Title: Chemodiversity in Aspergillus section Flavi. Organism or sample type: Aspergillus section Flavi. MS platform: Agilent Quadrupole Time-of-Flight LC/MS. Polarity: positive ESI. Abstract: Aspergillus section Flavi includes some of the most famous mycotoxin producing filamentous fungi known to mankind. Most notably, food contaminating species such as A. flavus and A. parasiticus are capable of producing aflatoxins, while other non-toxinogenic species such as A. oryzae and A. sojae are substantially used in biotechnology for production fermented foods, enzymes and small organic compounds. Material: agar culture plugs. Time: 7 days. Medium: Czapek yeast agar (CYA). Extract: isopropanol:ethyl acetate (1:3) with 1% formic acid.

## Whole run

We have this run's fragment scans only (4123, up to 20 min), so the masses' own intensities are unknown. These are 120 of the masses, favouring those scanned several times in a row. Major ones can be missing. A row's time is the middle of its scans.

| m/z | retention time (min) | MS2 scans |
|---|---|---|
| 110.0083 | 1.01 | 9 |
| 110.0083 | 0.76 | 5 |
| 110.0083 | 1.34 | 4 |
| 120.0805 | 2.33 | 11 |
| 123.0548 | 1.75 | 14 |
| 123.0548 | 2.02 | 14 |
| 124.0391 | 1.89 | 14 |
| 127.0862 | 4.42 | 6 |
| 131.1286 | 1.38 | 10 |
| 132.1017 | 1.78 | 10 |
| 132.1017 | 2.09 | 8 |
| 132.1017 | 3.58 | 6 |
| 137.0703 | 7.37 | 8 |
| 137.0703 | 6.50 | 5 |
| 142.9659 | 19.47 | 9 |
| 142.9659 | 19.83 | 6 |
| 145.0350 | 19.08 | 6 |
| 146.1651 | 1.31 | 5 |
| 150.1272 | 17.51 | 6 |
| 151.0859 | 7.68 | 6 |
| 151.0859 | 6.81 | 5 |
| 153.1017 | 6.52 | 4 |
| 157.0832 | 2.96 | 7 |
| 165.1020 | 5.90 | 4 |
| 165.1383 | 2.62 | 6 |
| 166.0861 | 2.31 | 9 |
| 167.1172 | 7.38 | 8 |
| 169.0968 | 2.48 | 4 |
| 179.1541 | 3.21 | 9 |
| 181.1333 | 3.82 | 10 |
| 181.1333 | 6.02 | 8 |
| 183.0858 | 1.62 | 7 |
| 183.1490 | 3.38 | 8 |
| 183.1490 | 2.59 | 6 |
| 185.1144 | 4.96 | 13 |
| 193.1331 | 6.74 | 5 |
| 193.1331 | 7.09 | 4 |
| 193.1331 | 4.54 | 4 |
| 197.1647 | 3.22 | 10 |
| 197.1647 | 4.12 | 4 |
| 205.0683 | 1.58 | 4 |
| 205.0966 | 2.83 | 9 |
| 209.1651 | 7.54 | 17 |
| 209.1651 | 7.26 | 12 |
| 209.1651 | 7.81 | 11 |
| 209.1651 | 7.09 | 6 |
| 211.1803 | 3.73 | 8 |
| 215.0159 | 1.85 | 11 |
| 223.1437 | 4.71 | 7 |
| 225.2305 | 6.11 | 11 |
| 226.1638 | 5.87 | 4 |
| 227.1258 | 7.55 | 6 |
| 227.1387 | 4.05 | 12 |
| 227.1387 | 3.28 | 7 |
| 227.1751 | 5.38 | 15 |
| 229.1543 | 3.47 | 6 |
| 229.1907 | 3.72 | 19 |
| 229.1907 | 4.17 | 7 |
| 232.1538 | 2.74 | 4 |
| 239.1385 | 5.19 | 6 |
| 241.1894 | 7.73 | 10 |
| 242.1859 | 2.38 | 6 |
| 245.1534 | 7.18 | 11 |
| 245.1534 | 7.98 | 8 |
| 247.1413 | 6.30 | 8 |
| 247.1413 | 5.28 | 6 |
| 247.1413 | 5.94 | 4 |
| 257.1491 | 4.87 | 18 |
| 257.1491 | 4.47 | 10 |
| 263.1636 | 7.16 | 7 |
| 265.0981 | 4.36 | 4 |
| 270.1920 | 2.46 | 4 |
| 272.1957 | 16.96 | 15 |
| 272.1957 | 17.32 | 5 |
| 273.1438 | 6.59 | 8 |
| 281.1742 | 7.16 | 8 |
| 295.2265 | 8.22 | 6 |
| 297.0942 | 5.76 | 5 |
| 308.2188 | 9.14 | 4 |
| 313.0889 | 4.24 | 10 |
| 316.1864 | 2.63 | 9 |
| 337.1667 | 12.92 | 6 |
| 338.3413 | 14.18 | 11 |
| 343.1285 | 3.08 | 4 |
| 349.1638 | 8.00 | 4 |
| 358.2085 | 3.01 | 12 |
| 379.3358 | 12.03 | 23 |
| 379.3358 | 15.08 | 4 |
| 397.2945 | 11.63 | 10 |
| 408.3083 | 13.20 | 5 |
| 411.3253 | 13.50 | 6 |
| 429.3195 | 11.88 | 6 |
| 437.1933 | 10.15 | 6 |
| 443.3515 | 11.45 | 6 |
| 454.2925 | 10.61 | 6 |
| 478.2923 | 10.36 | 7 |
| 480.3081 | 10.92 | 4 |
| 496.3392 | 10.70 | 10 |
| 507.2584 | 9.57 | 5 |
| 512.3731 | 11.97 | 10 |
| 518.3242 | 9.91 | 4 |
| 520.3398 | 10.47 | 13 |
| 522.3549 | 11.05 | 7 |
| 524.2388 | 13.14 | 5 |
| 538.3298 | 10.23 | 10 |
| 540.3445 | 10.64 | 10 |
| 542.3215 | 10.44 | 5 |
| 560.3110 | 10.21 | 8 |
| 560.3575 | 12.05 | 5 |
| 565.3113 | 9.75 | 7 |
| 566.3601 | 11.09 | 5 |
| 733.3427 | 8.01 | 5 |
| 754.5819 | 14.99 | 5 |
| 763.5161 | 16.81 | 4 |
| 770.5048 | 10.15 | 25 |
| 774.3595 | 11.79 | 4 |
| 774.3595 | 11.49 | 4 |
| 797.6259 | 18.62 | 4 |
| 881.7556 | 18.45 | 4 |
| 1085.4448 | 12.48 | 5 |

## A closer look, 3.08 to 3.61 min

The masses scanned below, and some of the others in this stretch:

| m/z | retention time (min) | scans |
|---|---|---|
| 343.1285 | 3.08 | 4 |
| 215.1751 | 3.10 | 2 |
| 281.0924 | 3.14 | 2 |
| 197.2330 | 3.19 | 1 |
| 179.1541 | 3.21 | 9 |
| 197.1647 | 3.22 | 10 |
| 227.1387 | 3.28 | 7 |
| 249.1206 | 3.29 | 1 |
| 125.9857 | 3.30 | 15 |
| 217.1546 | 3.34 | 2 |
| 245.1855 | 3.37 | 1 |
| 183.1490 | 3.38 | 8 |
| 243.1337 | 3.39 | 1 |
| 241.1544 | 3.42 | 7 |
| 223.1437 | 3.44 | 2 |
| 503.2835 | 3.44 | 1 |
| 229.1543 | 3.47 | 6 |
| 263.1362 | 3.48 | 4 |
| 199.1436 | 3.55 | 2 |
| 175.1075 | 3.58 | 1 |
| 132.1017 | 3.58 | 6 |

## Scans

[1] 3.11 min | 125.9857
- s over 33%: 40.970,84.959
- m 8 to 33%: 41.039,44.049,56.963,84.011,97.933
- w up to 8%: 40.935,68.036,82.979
Reads as inorganic or metal-containing ion.

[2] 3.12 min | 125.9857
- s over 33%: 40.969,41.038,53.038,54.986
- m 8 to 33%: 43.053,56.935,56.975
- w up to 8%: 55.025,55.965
Reads as inorganic or metal-containing ion. A better scan would help confirm this.

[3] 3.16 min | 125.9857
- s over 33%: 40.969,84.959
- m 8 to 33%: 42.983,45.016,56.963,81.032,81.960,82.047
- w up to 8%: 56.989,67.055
Reads as inorganic or metal-containing ion.

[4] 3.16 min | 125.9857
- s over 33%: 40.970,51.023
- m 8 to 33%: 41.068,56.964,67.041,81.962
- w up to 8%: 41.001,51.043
Reads as inorganic or metal-containing ion. A better scan would help confirm this.

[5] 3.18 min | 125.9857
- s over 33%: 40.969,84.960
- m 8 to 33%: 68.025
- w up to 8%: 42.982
Reads as inorganic or metal-containing ion.

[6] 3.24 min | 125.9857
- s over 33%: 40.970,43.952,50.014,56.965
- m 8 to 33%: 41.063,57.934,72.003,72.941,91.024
Reads as inorganic or metal-containing ion.

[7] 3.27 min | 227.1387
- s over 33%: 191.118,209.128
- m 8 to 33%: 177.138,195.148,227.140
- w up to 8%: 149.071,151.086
Ion C11H19N2O3+, likely [M+H]+ of C11H18N2O3; structure open. Class: Diazines.
Assigned peaks:
149.071 = C8H9N2O+
151.086 = C8H11N2O+ (C3H8O2 lost)
191.118 = C11H15N2O+ (2 H2O lost)
209.128 = C11H17N2O2+ (H2O lost)
227.140 = precursor

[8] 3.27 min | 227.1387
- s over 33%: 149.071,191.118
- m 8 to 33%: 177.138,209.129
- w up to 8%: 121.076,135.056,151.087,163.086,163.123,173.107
Ion C11H19N2O3+, likely [M+H]+ of C11H18N2O3; structure open. Class: Diazines.
Assigned peaks:
121.076 = C7H9N2+
149.071 = C8H9N2O+
151.087 = C8H11N2O+ (C3H8O2 lost)
163.086 = C9H11N2O+
163.123 = C10H15N2+ (CH2O2 + H2O lost)
173.107 = C11H13N2+ (3 H2O lost)
191.118 = C11H15N2O+ (2 H2O lost)

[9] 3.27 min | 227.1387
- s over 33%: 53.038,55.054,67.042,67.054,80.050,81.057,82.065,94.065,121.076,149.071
Ion C11H19N2O3+, likely [M+H]+ of C11H18N2O3; structure open.
Assigned peaks:
53.038 = C4H5+
55.054 = C4H7+
67.054 = C5H7+
80.050 = C5H6N+
82.065 = C5H8N+
94.065 = C6H8N+
121.076 = C7H9N2+
149.071 = C8H9N2O+

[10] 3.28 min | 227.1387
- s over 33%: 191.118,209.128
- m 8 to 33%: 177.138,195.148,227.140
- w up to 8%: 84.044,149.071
Ion C11H19N2O3+, likely [M+H]+ of C11H18N2O3; structure open. Class: Diazines.
Assigned peaks:
149.071 = C8H9N2O+
191.118 = C11H15N2O+ (2 H2O lost)
209.128 = C11H17N2O2+ (H2O lost)
227.140 = precursor

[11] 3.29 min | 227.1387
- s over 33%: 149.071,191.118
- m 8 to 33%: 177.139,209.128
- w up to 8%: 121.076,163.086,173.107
Ion C11H19N2O3+, likely [M+H]+ of C11H18N2O3; structure open.
Assigned peaks:
121.076 = C7H9N2+
149.071 = C8H9N2O+
163.086 = C9H11N2O+
173.107 = C11H13N2+ (3 H2O lost)
191.118 = C11H15N2O+ (2 H2O lost)
209.128 = C11H17N2O2+ (H2O lost)

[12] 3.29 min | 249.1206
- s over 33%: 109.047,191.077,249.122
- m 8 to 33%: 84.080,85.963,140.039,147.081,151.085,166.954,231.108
Elutes with scan 7, and together they fit one molecule, C11H18N2O3, as [M+H]+ there and [M+Na]+ here. The ion is then C11H18N2NaO3+.

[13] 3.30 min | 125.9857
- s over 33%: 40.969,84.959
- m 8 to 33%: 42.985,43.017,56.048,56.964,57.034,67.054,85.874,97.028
Reads as inorganic or metal-containing ion. A better scan would help confirm this.

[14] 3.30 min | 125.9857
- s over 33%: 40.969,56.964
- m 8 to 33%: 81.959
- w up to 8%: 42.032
Reads as inorganic or metal-containing ion.

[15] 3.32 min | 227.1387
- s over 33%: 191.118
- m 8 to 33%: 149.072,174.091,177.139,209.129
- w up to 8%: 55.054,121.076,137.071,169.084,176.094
Ion C11H19N2O3+, likely [M+H]+ of C11H18N2O3; structure open. Class: Diazines.
Assigned peaks:
55.054 = C4H7+
121.076 = C7H9N2+
137.071 = C7H9N2O+ (C4H10O2 lost)
174.091 = C11H12NO+ (2 H2O + NH3 lost)
191.118 = C11H15N2O+ (2 H2O lost)
209.129 = C11H17N2O2+ (H2O lost)

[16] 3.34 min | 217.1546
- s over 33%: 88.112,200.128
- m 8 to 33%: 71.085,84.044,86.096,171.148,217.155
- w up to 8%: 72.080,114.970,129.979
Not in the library, but it fragments like Theanine (CCNC(=O)CCC(N)C(=O)O) offset by +42.0470 = +C3H6. Ion C10H21N2O3+, neutral C10H20N2O3. The scaffold is a hypothesis.
Assigned peaks:
84.044 = C4H6NO+
88.112 = C5H14N+
171.148 = C9H19N2O+ (CH2O2 lost)
200.128 = C10H18NO3+ (NH3 lost)
217.155 = precursor

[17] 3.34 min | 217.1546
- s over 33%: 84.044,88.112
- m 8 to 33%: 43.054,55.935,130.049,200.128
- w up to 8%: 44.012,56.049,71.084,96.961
Ion C10H21N2O3+, likely [M+H]+ of C10H20N2O3; structure open. Class: Carboxylic acids and derivatives.
Candidates for C10H20N2O3 [M+H]+, with the chance of each:
2-amino-5-oxo-5-(pentylamino)pentanoic acid, CCCCCNC(=O)CCC(N)C(=O)O: 0.17
CC(C)CCNC(=O)CCC(N)C(=O)O (in silico): 0.08
2-amino-5-(2-methylbutylamino)-5-oxopentanoic acid, CCC(C)CNC(=O)CCC(N)C(=O)O (in silico): 0.05
something else: 0.70
Assigned peaks:
43.054 = C3H7+
56.049 = C3H6N+
71.084 = C5H11+
84.044 = C4H6NO+
88.112 = C5H14N+
130.049 = C5H8NO3+ (C5H13N lost)
200.128 = C10H18NO3+ (NH3 lost)

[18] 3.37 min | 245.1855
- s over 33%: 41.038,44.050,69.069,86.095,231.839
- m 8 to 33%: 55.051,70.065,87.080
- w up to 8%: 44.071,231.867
Ion C12H25N2O3+, likely [M+H]+ of C12H24N2O3; structure open.
Assigned peaks:
41.038 = C3H5+
44.050 = C2H6N+
69.069 = C5H9+
70.065 = C4H8N+
86.095 = C5H12N+
87.080 = C5H11O+

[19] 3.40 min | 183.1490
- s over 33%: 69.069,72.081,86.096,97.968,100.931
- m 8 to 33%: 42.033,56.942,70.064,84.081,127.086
Ion C10H19N2O+, likely [M+H]+ of C10H18N2O; structure open.
Assigned peaks:
42.033 = C2H4N+
69.069 = C5H9+
70.064 = C4H8N+
72.081 = C4H10N+
84.081 = C5H10N+ (C5H9NO lost)
86.096 = C5H12N+ (C5H7NO lost)
127.086 = C6H11N2O+ (C4H8 lost)

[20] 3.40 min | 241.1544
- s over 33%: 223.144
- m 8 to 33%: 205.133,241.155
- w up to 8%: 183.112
Ion C12H21N2O3+, likely [M+H]+ of C12H20N2O3; structure open.
Assigned peaks:
205.133 = C12H17N2O+ (2 H2O lost)
223.144 = C12H19N2O2+ (H2O lost)
241.155 = precursor

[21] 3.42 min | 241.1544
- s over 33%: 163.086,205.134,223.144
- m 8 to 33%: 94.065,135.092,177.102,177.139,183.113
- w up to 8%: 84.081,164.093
Ion C12H21N2O3+, likely [M+H]+ of C12H20N2O3; structure open. Class: Diazines.
Candidates for C12H20N2O3 [M+H]+, with the chance of each:
CCC(C)(O)c1cnc(CC(C)C)c(=O)n1O: 0.24
CCC(C)(O)c1cnc(C(O)C(C)C)c(=O)[nH]1 (in silico): 0.03
something else: 0.73
Assigned peaks:
84.081 = C5H10N+
94.065 = C6H8N+
135.092 = C8H11N2+
163.086 = C9H11N2O+
177.102 = C10H13N2O+
177.139 = C11H17N2+ (CH2O2 + H2O lost)
183.113 = C9H15N2O2+ (C3H6O lost)
205.134 = C12H17N2O+ (2 H2O lost)
223.144 = C12H19N2O2+ (H2O lost)

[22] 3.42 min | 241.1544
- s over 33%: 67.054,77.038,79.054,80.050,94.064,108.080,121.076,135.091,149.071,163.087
Ion C12H21N2O3+, likely [M+H]+ of C12H20N2O3; structure open.
Assigned peaks:
67.054 = C5H7+
77.038 = C6H5+
79.054 = C6H7+
80.050 = C5H6N+
94.064 = C6H8N+
108.080 = C7H10N+
121.076 = C7H9N2+
135.091 = C8H11N2+
163.087 = C9H11N2O+

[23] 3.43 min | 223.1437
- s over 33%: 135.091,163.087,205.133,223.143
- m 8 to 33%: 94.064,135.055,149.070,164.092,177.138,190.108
The ion is C12H19N2O2+.
Assigned peaks:
94.064 = C6H8N+
135.055 = C7H7N2O+ (C5H12O lost)
135.091 = C8H11N2+ (C4H8O2 lost)
163.087 = C9H11N2O+ (C3H8O lost)
177.138 = C11H17N2+ (CH2O2 lost)
205.133 = C12H17N2O+ (H2O lost)
223.143 = precursor

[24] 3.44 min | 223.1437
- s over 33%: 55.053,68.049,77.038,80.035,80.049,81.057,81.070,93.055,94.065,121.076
Ion formula probably C12H19N2O2+.
Assigned peaks:
55.053 = C4H7+
68.049 = C4H6N+
77.038 = C6H5+
80.049 = C5H6N+
81.070 = C6H9+
94.065 = C6H8N+
121.076 = C7H9N2+

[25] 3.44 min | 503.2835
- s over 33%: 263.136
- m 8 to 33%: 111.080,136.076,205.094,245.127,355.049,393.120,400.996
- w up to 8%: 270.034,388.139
Ion C24H40N4NaO6+, likely [2M+Na]+ of C12H20N2O3; structure open. Class: Diazines. Another ion of the same compound would help confirm this.
Assigned peaks:
111.080 = C7H11O+
205.094 = C9H14N2NaO2+
245.127 = C14H17N2O2+
263.136 = C12H20N2NaO3+

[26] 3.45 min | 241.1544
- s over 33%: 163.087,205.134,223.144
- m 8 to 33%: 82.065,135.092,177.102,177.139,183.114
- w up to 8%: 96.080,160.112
Ion C12H21N2O3+, likely [M+H]+ of C12H20N2O3; structure open. Class: Diazines.
Candidates for C12H20N2O3 [M+H]+, with the chance of each:
CCC(C)(O)c1cnc(CC(C)C)c(=O)n1O: 0.24
CCC(C)(O)c1cnc(C(O)C(C)C)c(=O)[nH]1 (in silico): 0.03
something else: 0.73
Assigned peaks:
82.065 = C5H8N+
96.080 = C6H10N+
135.092 = C8H11N2+
160.112 = C11H14N+
163.087 = C9H11N2O+
177.102 = C10H13N2O+
177.139 = C11H17N2+ (CH2O2 + H2O lost)
205.134 = C12H17N2O+ (2 H2O lost)
223.144 = C12H19N2O2+ (H2O lost)

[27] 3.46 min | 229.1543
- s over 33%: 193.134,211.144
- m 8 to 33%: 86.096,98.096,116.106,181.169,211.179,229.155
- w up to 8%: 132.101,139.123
Ion C11H21N2O3+, likely [M+H]+ of C11H20N2O3; structure open.
Assigned peaks:
86.096 = C5H12N+
98.096 = C6H12N+
116.106 = C6H14NO+
132.101 = C6H14NO2+ (C5H7NO lost)
193.134 = C11H17N2O+ (2 H2O lost)
211.144 = C11H19N2O2+ (H2O lost)
229.155 = precursor

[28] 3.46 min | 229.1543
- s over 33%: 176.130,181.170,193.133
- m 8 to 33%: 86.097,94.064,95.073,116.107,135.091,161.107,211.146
Ion formula probably C11H21N2O3+.
Assigned peaks:
86.097 = C5H12N+
94.064 = C6H8N+
116.107 = C6H14NO+
135.091 = C8H11N2+
161.107 = C10H13N2+
176.130 = C11H16N2+•
193.133 = C11H17N2O+ (2 H2O lost)

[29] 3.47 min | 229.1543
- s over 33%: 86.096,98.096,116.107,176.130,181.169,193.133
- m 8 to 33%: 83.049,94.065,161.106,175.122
Ion formula probably C11H21N2O3+.
Assigned peaks:
83.049 = C5H7O+
86.096 = C5H12N+
94.065 = C6H8N+
98.096 = C6H12N+
116.107 = C6H14NO+
161.106 = C10H13N2+
175.122 = C11H15N2+ (3 H2O lost)
176.130 = C11H16N2+•
193.133 = C11H17N2O+ (2 H2O lost)

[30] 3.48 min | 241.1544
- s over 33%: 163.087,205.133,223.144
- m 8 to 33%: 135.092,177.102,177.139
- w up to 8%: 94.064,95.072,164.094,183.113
Ion C12H21N2O3+, likely [M+H]+ of C12H20N2O3; structure open. Class: Diazines.
Candidates for C12H20N2O3 [M+H]+, with the chance of each:
CCC(C)(O)c1cnc(CC(C)C)c(=O)n1O: 0.24
CCC(C)(O)c1cnc(C(O)C(C)C)c(=O)[nH]1 (in silico): 0.03
something else: 0.73
Assigned peaks:
94.064 = C6H8N+
135.092 = C8H11N2+
163.087 = C9H11N2O+
177.102 = C10H13N2O+
177.139 = C11H17N2+ (CH2O2 + H2O lost)
183.113 = C9H15N2O2+ (C3H6O lost)
205.133 = C12H17N2O+ (2 H2O lost)
223.144 = C12H19N2O2+ (H2O lost)

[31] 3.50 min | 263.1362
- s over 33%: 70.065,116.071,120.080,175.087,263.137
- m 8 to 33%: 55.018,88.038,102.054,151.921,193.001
Ion C12H20N2NaO3+, likely [M+Na]+ of C12H20N2O3; structure open. A better scan would help confirm this.
Assigned peaks:
55.018 = C3H3O+
70.065 = C4H8N+
88.038 = C3H6NO2+
102.054 = C4H8NO2+
116.071 = C5H10NO2+
120.080 = C8H10N+
263.137 = precursor

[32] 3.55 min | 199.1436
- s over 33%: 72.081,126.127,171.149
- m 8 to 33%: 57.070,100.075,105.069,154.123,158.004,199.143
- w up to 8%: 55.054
The ion is C10H19N2O2+. Class: Carboxylic acids and derivatives.
Assigned peaks:
55.054 = C4H7+
57.070 = C4H9+
72.081 = C4H10N+
100.075 = C5H10NO+ (C5H9NO lost)
105.069 = C8H9+
126.127 = C8H16N+ (C2H3NO2 lost)
154.123 = C9H16NO+ (CH3NO lost)
171.149 = C9H19N2O+ (CO lost)
199.143 = precursor

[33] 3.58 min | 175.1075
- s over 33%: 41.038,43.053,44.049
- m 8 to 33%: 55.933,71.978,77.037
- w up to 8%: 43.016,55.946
Ion C7H15N2O3+, likely [M+H]+ of C7H14N2O3; structure open. Class: Carboxylic acids and derivatives.
Candidates for C7H14N2O3 [M+H]+, with the chance of each:
CC(C)CC(NC(N)=O)C(=O)O: 0.12
carbamoyl (2S)-2-amino-4-methylpentanoate, CC(C)CC(N)C(=O)OC(N)=O: 0.06
something else: 0.82
Assigned peaks:
41.038 = C3H5+
43.053 = C3H7+
44.049 = C2H6N+

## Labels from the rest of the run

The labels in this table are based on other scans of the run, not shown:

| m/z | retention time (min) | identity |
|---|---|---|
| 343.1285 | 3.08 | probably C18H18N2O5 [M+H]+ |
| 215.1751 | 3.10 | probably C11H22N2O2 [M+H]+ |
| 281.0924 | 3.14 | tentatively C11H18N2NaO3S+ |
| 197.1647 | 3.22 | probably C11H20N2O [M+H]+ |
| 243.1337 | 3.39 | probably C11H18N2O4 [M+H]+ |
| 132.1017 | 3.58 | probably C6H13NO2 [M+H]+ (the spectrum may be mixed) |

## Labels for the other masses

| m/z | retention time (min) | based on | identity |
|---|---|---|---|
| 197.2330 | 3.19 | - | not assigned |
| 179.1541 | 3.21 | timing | probably [M+H-H2O]+ of the molecule that gives 197.1647 (C11H20N2O) |
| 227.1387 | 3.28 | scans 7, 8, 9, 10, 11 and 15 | probably C11H18N2O3 [M+H]+ |
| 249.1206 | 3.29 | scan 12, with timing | probably [M+Na]+ of the molecule that gives 227.1387 (C11H18N2O3) |
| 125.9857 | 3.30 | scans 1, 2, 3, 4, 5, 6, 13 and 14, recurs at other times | probably an inorganic or metal-containing ion (perhaps background, or a peak's tail) |
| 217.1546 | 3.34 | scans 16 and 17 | probably C10H20N2O3 [M+H]+ |
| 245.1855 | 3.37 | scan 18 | probably C12H24N2O3 [M+H]+ |
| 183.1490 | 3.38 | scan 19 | probably C10H18N2O [M+H]+ |
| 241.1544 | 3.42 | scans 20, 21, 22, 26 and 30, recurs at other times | probably C12H20N2O3 [M+H]+ (perhaps background, or a peak's tail) |
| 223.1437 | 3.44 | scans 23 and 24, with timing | probably [M+H-H2O]+ of the molecule that gives 503.2835 (C12H20N2O3) |
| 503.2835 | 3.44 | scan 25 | probably C12H20N2O3 [2M+Na]+ |
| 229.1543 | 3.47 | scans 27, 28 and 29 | probably C11H20N2O3 [M+H]+ |
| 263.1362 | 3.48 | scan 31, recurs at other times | probably C12H20N2O3 [M+Na]+ (perhaps background, or a peak's tail) |
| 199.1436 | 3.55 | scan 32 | C10H19N2O2+ |
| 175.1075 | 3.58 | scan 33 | probably C7H14N2O3 [M+H]+ |

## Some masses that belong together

- At 3.22 min, 2 masses probably come from one molecule, C11H20N2O: 197.1647 [M+H]+ and 179.1541 [M+H-H2O]+.
- At 3.28 min, 2 masses probably come from one molecule, C11H18N2O3: 227.1387 [M+H]+ and 249.1206 [M+Na]+.
- At 3.44 min, 2 masses probably come from one molecule, C12H20N2O3: 503.2835 [2M+Na]+ and 223.1437 [M+H-H2O]+.